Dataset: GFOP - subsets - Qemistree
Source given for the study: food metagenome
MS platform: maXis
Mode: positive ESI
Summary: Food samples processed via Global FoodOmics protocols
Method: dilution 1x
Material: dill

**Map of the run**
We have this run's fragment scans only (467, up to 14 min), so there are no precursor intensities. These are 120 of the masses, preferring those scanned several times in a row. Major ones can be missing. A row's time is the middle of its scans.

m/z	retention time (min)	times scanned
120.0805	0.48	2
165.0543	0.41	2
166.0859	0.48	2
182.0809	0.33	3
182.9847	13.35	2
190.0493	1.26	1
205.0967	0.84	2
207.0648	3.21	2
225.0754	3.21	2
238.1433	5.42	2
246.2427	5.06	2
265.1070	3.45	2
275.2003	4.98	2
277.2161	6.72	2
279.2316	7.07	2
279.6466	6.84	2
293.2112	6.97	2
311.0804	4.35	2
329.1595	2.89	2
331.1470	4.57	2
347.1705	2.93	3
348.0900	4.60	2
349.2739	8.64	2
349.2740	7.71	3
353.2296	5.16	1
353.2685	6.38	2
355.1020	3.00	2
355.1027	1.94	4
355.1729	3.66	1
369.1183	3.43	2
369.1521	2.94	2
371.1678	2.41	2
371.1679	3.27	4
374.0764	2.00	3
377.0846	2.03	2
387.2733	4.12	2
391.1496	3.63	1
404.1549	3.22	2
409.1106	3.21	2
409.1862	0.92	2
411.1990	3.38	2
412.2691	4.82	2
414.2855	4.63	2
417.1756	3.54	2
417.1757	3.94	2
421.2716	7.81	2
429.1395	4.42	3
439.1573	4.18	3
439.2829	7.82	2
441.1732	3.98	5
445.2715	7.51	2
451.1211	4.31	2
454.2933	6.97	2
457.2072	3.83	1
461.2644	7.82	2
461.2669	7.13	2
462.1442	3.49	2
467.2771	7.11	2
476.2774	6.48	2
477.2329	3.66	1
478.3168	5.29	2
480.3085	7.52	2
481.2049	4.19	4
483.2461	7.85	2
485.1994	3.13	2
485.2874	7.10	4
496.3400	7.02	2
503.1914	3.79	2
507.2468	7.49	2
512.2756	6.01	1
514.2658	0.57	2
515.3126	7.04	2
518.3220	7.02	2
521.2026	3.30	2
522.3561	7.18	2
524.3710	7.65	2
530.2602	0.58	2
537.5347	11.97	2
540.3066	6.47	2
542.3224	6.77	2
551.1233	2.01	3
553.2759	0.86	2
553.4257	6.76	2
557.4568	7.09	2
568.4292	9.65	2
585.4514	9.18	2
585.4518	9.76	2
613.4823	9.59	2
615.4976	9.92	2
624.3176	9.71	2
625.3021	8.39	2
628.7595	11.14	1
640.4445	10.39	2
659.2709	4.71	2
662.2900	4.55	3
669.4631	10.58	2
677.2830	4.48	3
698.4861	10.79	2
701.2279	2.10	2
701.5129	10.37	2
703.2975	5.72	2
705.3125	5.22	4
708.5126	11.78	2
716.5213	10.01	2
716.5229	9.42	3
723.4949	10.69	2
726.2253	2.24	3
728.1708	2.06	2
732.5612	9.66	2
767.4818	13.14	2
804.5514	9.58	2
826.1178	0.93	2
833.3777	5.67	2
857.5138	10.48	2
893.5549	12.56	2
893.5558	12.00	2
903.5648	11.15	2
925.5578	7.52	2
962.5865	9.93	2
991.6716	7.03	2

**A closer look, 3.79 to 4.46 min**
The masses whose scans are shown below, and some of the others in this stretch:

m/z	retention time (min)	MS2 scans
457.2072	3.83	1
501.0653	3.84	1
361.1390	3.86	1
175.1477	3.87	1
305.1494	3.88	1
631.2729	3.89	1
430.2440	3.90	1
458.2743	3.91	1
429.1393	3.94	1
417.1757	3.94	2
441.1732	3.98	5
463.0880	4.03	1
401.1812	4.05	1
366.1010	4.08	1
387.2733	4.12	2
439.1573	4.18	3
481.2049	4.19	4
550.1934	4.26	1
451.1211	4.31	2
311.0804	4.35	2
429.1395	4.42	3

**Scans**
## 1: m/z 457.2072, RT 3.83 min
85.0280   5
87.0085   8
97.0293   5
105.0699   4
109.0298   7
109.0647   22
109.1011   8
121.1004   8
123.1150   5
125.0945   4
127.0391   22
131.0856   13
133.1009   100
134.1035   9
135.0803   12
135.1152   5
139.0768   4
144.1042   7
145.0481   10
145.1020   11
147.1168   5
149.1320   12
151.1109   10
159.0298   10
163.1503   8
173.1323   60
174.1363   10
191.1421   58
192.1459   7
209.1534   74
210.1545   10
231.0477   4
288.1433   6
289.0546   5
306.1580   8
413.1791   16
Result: C22H33O10+; most likely C22H32O10 as [M+H]+. No structure assigned.
Peaks:
- 85.0280 C4H5O2+
- 87.0085 C3H3O3+
- 105.0699 C8H9+
- 109.0647 C7H9O+
- 109.1011 C8H13+
- 121.1004 C9H13+
- 127.0391 C6H7O3+
- 131.0856 C10H11+
- 133.1009 C10H13+
- 135.0803 C9H11O+
- 147.1168 C11H15+
- 149.1320 C11H17+
- 151.1109 C10H15O+
- 173.1323 C13H17+
- 191.1421 C13H19O+
- 209.1534 C13H21O2+
- 289.0546 C11H13O9+
- 413.1791 C20H29O9+
Ranked candidates for C22H32O10 [M+H]+:
- CC1=CC(=O)CC(C)(C)C1C=CC(C)OC1OC(COC(=O)CC(=O)O)C(O)C(O)C1O (in silico), p=0.09
- CC(=O)C=CC1=C(C)CC(OC2OC(COC(=O)CC(=O)O)C(O)C(O)C2O)CC1(C)C (in silico), p=0.05
- something else, p=0.86

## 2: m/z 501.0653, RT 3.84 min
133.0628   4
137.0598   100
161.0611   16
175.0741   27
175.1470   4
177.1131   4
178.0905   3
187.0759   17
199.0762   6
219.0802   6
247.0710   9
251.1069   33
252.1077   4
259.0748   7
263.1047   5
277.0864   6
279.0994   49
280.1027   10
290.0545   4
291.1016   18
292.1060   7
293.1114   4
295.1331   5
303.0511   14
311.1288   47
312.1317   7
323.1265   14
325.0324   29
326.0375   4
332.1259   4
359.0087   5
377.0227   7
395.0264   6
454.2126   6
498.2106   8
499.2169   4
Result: [M+Na]+ of C21H18O13; a weak lead is Quercetin-3-O-glucuronide, O=C(O)C1OC(Oc2c(-c3ccc(O)c(O)c3)oc3cc(O)cc(O)c3c2=O)C(O)C(O)C1O or something close to it. A better scan would help confirm this.
Peaks:
- 137.0598 C8H9O2+
- 175.0741 C11H11O2+
- 187.0759 C12H11O2+
- 219.0802 C16H11O+
- 251.1069 C17H15O2+
- 259.0748 C18H11O2+
- 277.0864 C18H13O3+
- 303.0511 C15H11O7+
- 325.0324 C15H10NaO7+
Ranked candidates for C21H18O13 [M+Na]+:
- Quercetin-3-O-glucuronide, O=C(O)C1OC(Oc2c(-c3ccc(O)c(O)c3)oc3cc(O)cc(O)c3c2=O)C(O)C(O)C1O, p=0.21
- Hypolaetin 8-glucuronide, O=C(O)C1OC(Oc2c(O)cc(O)c3c(=O)cc(-c4ccc(O)c(O)c4)oc23)C(O)C(O)C1O, p=0.05
- O=C(O)C1OC(Oc2cc3oc(-c4ccc(O)c(O)c4)cc(=O)c3c(O)c2O)C(O)C(O)C1O, p=0.04
- something else, p=0.70

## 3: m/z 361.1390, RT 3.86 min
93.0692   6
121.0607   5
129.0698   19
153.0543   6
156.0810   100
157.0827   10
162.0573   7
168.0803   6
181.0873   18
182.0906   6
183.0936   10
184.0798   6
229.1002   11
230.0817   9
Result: Low-mass fragments fit 156.0810 C11H10N+, 129.0698 C10H9+, 93.0692 C7H9+. Formula: undetermined. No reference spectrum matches.

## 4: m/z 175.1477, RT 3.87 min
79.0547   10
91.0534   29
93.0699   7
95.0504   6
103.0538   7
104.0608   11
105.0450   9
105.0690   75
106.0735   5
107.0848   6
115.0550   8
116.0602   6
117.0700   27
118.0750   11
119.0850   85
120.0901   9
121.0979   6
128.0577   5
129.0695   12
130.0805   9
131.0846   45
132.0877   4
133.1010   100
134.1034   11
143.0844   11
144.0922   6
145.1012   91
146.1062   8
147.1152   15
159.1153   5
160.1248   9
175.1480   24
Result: Composition C13H19+; not identified further.
Peaks:
- 79.0547 C6H7+
- 91.0534 C7H7+
- 93.0699 C7H9+
- 103.0538 C8H7+
- 105.0690 C8H9+
- 107.0848 C8H11+
- 117.0700 C9H9+
- 119.0850 C9H11+
- 131.0846 C10H11+
- 133.1010 C10H13+
- 145.1012 C11H13+
- 175.1480 C13H19+ (precursor)

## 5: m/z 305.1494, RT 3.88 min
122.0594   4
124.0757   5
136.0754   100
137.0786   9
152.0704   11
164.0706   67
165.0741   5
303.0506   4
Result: Composition C16H21N2O4+; not identified further. Class: Pyridines and derivatives.
Peaks:
- 124.0757 C7H10NO+
- 136.0754 C8H10NO+
- 152.0704 C8H10NO2+
- 164.0706 C9H10NO2+

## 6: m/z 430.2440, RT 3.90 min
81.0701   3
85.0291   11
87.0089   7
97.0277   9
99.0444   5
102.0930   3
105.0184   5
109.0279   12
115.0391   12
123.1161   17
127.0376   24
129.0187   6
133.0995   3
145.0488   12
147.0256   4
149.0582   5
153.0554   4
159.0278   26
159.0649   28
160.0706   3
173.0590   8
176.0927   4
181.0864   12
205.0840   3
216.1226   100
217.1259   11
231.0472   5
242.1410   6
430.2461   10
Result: Best ion formula, uncertain: C21H36NO8+.
Peaks:
- 85.0291 C4H5O2+
- 97.0277 C5H5O2+
- 99.0444 C5H7O2+
- 105.0184 C3H5O4+
- 109.0279 C6H5O2+
- 115.0391 C5H7O3+
- 123.1161 C9H15+
- 129.0187 C5H5O4+
- 145.0488 C6H9O4+
- 159.0278 C6H7O5+
- 159.0649 C7H11O4+
- 173.0590 C11H9O2+
- 181.0864 C10H13O3+
- 216.1226 C10H18NO4+
- 430.2461 C21H36NO8+ (precursor)

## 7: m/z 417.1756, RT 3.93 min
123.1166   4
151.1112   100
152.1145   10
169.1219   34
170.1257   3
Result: C19H29O10+; most likely C19H28O10 as [M+H]+. No structure assigned.
Peaks:
- 151.1112 C10H15O+
- 169.1219 C10H17O2+

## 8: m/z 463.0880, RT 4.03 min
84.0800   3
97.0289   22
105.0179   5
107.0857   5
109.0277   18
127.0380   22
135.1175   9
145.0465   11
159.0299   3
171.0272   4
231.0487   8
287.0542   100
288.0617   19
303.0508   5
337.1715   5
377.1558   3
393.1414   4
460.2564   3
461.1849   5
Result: C21H19O12+; most likely C21H18O12 as [M+H]+. No structure assigned. Class: Flavonoids.
Peaks:
- 97.0289 C5H5O2+
- 105.0179 C3H5O4+
- 107.0857 C8H11+
- 109.0277 C6H5O2+
- 127.0380 C6H7O3+
- 231.0487 C9H11O7+
- 287.0542 C15H11O6+
- 288.0617 C15H12O6+•
- 303.0508 C15H11O7+

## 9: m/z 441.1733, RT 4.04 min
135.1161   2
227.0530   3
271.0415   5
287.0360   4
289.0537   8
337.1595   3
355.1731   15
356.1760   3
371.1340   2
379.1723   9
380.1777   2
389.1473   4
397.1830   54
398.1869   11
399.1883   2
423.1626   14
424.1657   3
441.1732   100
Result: C19H30NaO10+; most likely C19H30O10 as [M+Na]+. No structure assigned.
Peaks:
- 227.0530 C8H12NaO6+
- 271.0415 C9H12NaO8+
- 287.0360 C9H12NaO9+
- 355.1731 C16H28NaO7+
- 379.1723 C18H28NaO7+
- 397.1830 C18H30NaO8+
- 423.1626 C19H28NaO9+
- 441.1732 C19H30NaO10+ (precursor)

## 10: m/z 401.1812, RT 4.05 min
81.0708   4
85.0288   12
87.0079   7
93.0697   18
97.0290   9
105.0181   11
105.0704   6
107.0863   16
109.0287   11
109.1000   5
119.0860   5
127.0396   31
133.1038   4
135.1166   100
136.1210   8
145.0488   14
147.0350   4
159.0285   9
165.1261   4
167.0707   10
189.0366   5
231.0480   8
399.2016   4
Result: Best ion formula, uncertain: C19H29O9+.
Peaks:
- 85.0288 C4H5O2+
- 87.0079 C3H3O3+
- 93.0697 C7H9+
- 97.0290 C5H5O2+
- 105.0181 C3H5O4+
- 105.0704 C8H9+
- 107.0863 C8H11+
- 109.0287 C6H5O2+
- 119.0860 C9H11+
- 127.0396 C6H7O3+
- 135.1166 C10H15+
- 145.0488 C6H9O4+
- 159.0285 C6H7O5+
- 165.1261 C11H17O+
- 167.0707 C9H11O3+

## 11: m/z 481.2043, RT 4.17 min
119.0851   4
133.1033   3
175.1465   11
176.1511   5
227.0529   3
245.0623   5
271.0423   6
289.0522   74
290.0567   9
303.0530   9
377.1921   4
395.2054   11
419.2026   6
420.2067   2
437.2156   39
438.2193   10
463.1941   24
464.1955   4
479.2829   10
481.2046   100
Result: C22H34NaO10+; most likely C22H34O10 as [M+Na]+. No structure assigned.
Peaks:
- 119.0851 C9H11+
- 245.0623 C8H14NaO7+
- 271.0423 C9H12NaO8+
- 289.0522 C9H14NaO9+
- 377.1921 C19H30NaO6+
- 419.2026 C21H32NaO7+
- 437.2156 C21H34NaO8+
- 463.1941 C22H32NaO9+
- 481.2046 C22H34NaO10+ (precursor)
Ranked candidates for C22H34O10 [M+Na]+:
- CC1=CC(O)CC(C)(C)C1C=CC(C)OC1OC(COC(=O)CC(=O)O)C(O)C(O)C1O (in silico), p=0.10
- CC1=C(C=CC(C)O)C(C)(C)CC(OC2OC(COC(=O)CC(=O)O)C(O)C(O)C2O)C1 (in silico), p=0.04
- something else, p=0.86

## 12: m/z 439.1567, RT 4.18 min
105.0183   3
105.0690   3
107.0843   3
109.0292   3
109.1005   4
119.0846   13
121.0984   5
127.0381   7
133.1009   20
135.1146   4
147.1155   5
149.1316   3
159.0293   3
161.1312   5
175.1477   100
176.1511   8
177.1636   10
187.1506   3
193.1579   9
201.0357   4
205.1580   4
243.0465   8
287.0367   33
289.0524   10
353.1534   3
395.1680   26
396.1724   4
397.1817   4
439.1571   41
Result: C19H28NaO10+; most likely C19H28O10 as [M+Na]+. No structure assigned. A better scan would help confirm this.
Peaks:
- 109.1005 C8H13+
- 119.0846 C9H11+
- 127.0381 C6H7O3+
- 133.1009 C10H13+
- 175.1477 C13H19+
- 177.1636 C13H21+
- 193.1579 C13H21O+
- 205.1580 C14H21O+
- 243.0465 C8H12NaO7+
- 287.0367 C9H12NaO9+
- 289.0524 C9H14NaO9+
- 395.1680 C18H28NaO8+
- 439.1571 C19H28NaO10+ (precursor)

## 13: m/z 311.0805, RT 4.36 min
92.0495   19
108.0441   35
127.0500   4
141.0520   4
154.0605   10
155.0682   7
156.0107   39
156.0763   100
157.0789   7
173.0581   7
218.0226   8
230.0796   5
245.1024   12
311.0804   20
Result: Likely Sulfadimethoxine, COc1cc(NS(=O)(=O)c2ccc(N)cc2)nc(OC)n1 (C12H14N4O4S, [M+H]+). Class: Benzene and substituted derivatives.
Peaks:
- 92.0495 C6H6N+ (piece *c1ccc(N)cc1)
- 108.0441 C6H6NO+
- 127.0500 C5H7N2O2+
- 154.0605 C6H8N3O2+ (piece *Nc1cc(OC)nc(OC)n1)
- 156.0107 C6H6NO2S+ (piece *S(=O)(=O)c1ccc(N)cc1)
- 156.0763 C6H10N3O2+ (piece *Nc1cc(OC)nc(OC)n1)
- 218.0226 C6H8N3O4S+ (piece *S(=O)(=O)Nc1cc(OC)nc(OC)n1)
- 245.1024 C12H13N4O2+
- 311.0804 C12H15N4O4S+ (precursor)
Ranked candidates for C12H14N4O4S [M+H]+:
- Sulfadimethoxine, COc1cc(NS(=O)(=O)c2ccc(N)cc2)nc(OC)n1, p=0.79
- sulphamoprine, COc1cc(OC)nc(NS(=O)(=O)c2ccc(N)cc2)n1, p=0.09
- Sulfadoxine, COc1ncnc(NS(=O)(=O)c2ccc(N)cc2)c1OC, p=0.05
- something else, p=0.07

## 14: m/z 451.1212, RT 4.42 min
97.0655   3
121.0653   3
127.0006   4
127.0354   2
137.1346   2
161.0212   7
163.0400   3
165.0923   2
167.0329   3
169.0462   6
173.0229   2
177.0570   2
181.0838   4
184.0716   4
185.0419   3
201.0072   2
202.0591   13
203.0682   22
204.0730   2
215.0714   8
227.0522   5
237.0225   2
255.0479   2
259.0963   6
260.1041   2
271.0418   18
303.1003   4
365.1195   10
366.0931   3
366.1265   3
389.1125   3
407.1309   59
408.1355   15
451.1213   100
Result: C19H24NaO11+; most likely C19H24O11 as [M+Na]+. No structure assigned. Class: Organooxygen compounds.
Peaks:
- 97.0655 C6H9O+
- 121.0653 C8H9O+
- 127.0006 C3H4NaO4+
- 161.0212 C7H6NaO3+
- 167.0329 C8H7O4+
- 169.0462 C6H10NaO4+
- 181.0838 C8H14NaO3+
- 185.0419 C6H10NaO5+
- 202.0591 C10H11NaO3+•
- 203.0682 C10H12NaO3+
- 227.0522 C8H12NaO6+
- 259.0963 C15H15O4+
- 271.0418 C9H12NaO8+
- 365.1195 C16H22NaO8+
- 407.1309 C18H24NaO9+
- 451.1213 C19H24NaO11+ (precursor)

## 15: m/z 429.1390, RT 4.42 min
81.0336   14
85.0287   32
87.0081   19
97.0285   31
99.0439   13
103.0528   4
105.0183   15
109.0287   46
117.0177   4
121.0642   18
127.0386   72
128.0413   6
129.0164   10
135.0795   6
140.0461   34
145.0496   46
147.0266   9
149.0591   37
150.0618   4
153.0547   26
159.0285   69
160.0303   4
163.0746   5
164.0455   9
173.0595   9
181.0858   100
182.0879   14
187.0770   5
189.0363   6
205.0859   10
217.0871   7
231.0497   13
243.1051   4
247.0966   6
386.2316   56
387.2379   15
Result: C19H25O11+; most likely C19H24O11 as [M+H]+. No structure assigned.
Peaks:
- 81.0336 C5H5O+
- 85.0287 C4H5O2+
- 87.0081 C3H3O3+
- 97.0285 C5H5O2+
- 99.0439 C5H7O2+
- 105.0183 C3H5O4+
- 109.0287 C6H5O2+
- 117.0177 C4H5O4+
- 121.0642 C8H9O+
- 127.0386 C6H7O3+
- 135.0795 C9H11O+
- 140.0461 C7H8O3+•
- 145.0496 C6H9O4+
- 149.0591 C9H9O2+
- 153.0547 C8H9O3+
- 159.0285 C6H7O5+
- 163.0746 C10H11O2+
- 173.0595 C11H9O2+
- 181.0858 C10H13O3+
- 205.0859 C12H13O3+
- 231.0497 C9H11O7+
- 247.0966 C14H15O4+

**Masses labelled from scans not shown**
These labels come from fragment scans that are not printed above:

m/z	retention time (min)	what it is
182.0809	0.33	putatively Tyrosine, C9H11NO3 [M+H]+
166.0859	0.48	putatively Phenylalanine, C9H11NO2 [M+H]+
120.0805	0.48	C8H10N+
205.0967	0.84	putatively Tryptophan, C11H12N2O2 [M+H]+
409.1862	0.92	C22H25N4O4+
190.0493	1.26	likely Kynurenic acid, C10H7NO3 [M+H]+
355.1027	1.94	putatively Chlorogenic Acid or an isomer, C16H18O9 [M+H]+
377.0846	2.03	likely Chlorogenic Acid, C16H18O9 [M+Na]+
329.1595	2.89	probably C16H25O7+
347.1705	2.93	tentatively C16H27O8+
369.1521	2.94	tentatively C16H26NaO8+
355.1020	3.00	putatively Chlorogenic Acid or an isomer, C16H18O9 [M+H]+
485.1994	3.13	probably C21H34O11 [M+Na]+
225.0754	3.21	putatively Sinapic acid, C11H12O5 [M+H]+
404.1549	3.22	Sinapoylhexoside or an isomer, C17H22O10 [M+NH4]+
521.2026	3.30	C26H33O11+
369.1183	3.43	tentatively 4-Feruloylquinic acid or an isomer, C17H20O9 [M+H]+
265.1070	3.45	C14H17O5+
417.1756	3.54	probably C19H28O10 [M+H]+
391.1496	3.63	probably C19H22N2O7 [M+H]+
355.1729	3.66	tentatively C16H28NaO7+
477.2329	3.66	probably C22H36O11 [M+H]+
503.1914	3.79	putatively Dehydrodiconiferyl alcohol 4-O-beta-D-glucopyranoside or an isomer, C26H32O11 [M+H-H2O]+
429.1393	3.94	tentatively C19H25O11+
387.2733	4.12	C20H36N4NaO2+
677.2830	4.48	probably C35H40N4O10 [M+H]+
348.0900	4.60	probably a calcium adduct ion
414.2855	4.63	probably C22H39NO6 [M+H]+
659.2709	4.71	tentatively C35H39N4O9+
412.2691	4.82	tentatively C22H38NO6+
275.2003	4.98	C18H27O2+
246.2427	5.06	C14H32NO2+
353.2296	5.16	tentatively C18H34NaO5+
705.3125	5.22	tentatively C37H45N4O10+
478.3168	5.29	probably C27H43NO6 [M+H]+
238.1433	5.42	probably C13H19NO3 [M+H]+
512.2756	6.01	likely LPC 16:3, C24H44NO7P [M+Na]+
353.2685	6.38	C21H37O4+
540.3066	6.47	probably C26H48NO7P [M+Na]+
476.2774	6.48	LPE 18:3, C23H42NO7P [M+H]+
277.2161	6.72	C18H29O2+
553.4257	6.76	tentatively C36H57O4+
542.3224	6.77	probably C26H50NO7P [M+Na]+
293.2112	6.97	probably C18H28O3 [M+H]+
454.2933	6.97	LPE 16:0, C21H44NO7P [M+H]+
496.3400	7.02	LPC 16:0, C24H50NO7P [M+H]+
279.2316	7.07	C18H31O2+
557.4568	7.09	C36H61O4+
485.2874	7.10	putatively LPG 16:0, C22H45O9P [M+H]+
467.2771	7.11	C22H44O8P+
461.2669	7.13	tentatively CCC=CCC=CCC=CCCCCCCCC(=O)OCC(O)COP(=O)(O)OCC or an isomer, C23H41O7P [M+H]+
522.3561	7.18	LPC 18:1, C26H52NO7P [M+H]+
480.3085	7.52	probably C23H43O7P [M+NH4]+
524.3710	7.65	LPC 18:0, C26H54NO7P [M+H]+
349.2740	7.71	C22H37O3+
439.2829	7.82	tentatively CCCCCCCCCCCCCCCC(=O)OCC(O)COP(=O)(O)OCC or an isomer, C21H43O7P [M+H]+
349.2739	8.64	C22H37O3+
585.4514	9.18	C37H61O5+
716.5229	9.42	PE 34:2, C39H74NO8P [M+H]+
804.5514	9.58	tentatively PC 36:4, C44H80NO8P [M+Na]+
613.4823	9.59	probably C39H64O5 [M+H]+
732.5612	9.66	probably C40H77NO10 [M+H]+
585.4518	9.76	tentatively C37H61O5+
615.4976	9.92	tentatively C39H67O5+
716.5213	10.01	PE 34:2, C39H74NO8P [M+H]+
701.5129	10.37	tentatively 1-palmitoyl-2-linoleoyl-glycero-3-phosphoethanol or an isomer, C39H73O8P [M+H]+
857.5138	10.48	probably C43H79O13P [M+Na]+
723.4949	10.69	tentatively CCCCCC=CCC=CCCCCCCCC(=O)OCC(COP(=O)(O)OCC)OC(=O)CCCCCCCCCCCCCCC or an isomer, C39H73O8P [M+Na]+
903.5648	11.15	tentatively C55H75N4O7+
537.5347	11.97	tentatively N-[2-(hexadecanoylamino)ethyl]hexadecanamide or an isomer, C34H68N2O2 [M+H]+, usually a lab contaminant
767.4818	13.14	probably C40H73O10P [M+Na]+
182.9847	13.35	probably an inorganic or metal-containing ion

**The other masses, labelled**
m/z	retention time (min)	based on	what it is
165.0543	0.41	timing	probably [M+H-NH3]+ of the molecule that gives 182.0809 (putatively Tyrosine)
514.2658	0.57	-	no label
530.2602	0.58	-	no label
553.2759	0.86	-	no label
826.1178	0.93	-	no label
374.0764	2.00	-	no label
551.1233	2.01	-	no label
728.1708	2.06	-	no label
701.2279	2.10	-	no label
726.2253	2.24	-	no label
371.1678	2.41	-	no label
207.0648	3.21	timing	probably [M+H-H2O]+ of the molecule that gives 225.0754 (putatively Sinapic acid)
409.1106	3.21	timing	probably [M+Na]+ of the molecule that gives 404.1549 (Sinapoylhexoside or an isomer)
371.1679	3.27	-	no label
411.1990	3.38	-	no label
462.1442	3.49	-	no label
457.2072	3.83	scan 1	probably C22H32O10 [M+H]+
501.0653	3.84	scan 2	tentatively Quercetin-3-O-glucuronide or an isomer, C21H18O13 [M+Na]+
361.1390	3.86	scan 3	no label
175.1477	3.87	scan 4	C13H19+
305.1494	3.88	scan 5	C16H21N2O4+
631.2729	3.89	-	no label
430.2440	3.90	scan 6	tentatively C21H36NO8+
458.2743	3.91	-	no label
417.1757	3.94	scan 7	probably C19H28O10 [M+H]+
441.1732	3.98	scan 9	probably C19H30O10 [M+Na]+
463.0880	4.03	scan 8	probably C21H18O12 [M+H]+
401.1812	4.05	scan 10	tentatively C19H29O9+
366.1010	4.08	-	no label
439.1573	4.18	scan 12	probably C19H28O10 [M+Na]+
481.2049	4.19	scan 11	probably C22H34O10 [M+Na]+
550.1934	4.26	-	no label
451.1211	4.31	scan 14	probably C19H24O11 [M+Na]+
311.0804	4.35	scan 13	likely Sulfadimethoxine, C12H14N4O4S [M+H]+, often an added standard
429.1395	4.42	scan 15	probably C19H24O11 [M+H]+
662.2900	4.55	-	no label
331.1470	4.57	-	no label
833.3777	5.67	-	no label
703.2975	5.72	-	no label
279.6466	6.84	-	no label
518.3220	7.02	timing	probably [M+Na]+ of the molecule that gives 496.3400 (LPC 16:0)
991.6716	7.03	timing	probably [2M+H]+ of the molecule that gives 496.3400 (LPC 16:0)
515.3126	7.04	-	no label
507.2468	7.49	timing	probably [M+2Na-H]+ of the molecule that gives 480.3085 (C23H43O7P)
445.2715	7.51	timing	probably [M+H-H2O]+ of the molecule that gives 480.3085 (C23H43O7P)
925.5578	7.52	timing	probably [2M+H]+ of the molecule that gives 480.3085 (C23H43O7P)
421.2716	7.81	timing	probably [M+H-H2O]+ of the molecule that gives 439.2829 (tentatively CCCCCCCCCCCCCCCC(=O)OCC(O)COP(=O)(O)OCC or an isomer)
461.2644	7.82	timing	probably [M+Na]+ of the molecule that gives 439.2829 (tentatively CCCCCCCCCCCCCCCC(=O)OCC(O)COP(=O)(O)OCC or an isomer)
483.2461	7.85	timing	probably [M+2Na-H]+ of the molecule that gives 439.2829 (tentatively CCCCCCCCCCCCCCCC(=O)OCC(O)COP(=O)(O)OCC or an isomer)
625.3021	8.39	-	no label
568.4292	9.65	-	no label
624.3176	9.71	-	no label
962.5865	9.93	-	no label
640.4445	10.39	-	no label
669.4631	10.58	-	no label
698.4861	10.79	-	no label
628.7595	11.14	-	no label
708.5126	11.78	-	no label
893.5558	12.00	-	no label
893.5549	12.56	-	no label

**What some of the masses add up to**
- At 0.33 min, 2 masses probably come from one molecule, putatively Tyrosine (C9H11NO3): 182.0809 [M+H]+ and 165.0543 [M+H-NH3]+.
- At 3.21 min, 2 masses probably come from one molecule, putatively Sinapic acid (C11H12O5): 225.0754 [M+H]+ and 207.0648 [M+H-H2O]+.
- At 3.22 min, 2 masses probably come from one molecule, Sinapoylhexoside or an isomer (C17H22O10): 404.1549 [M+NH4]+ and 409.1106 [M+Na]+.
- At 7.02 min, 3 masses probably come from one molecule, LPC 16:0 (C24H50NO7P): 496.3400 [M+H]+, 518.3220 [M+Na]+ and 991.6716 [2M+H]+.
- At 7.52 min, 4 masses probably come from one molecule, C23H43O7P: 480.3085 [M+NH4]+, 445.2715 [M+H-H2O]+, 507.2468 [M+2Na-H]+ and 925.5578 [2M+H]+.
- At 7.82 min, 4 masses probably come from one molecule, tentatively CCCCCCCCCCCCCCCC(=O)OCC(O)COP(=O)(O)OCC or an isomer (C21H43O7P): 439.2829 [M+H]+, 461.2644 [M+Na]+, 421.2716 [M+H-H2O]+ and 483.2461 [M+2Na-H]+.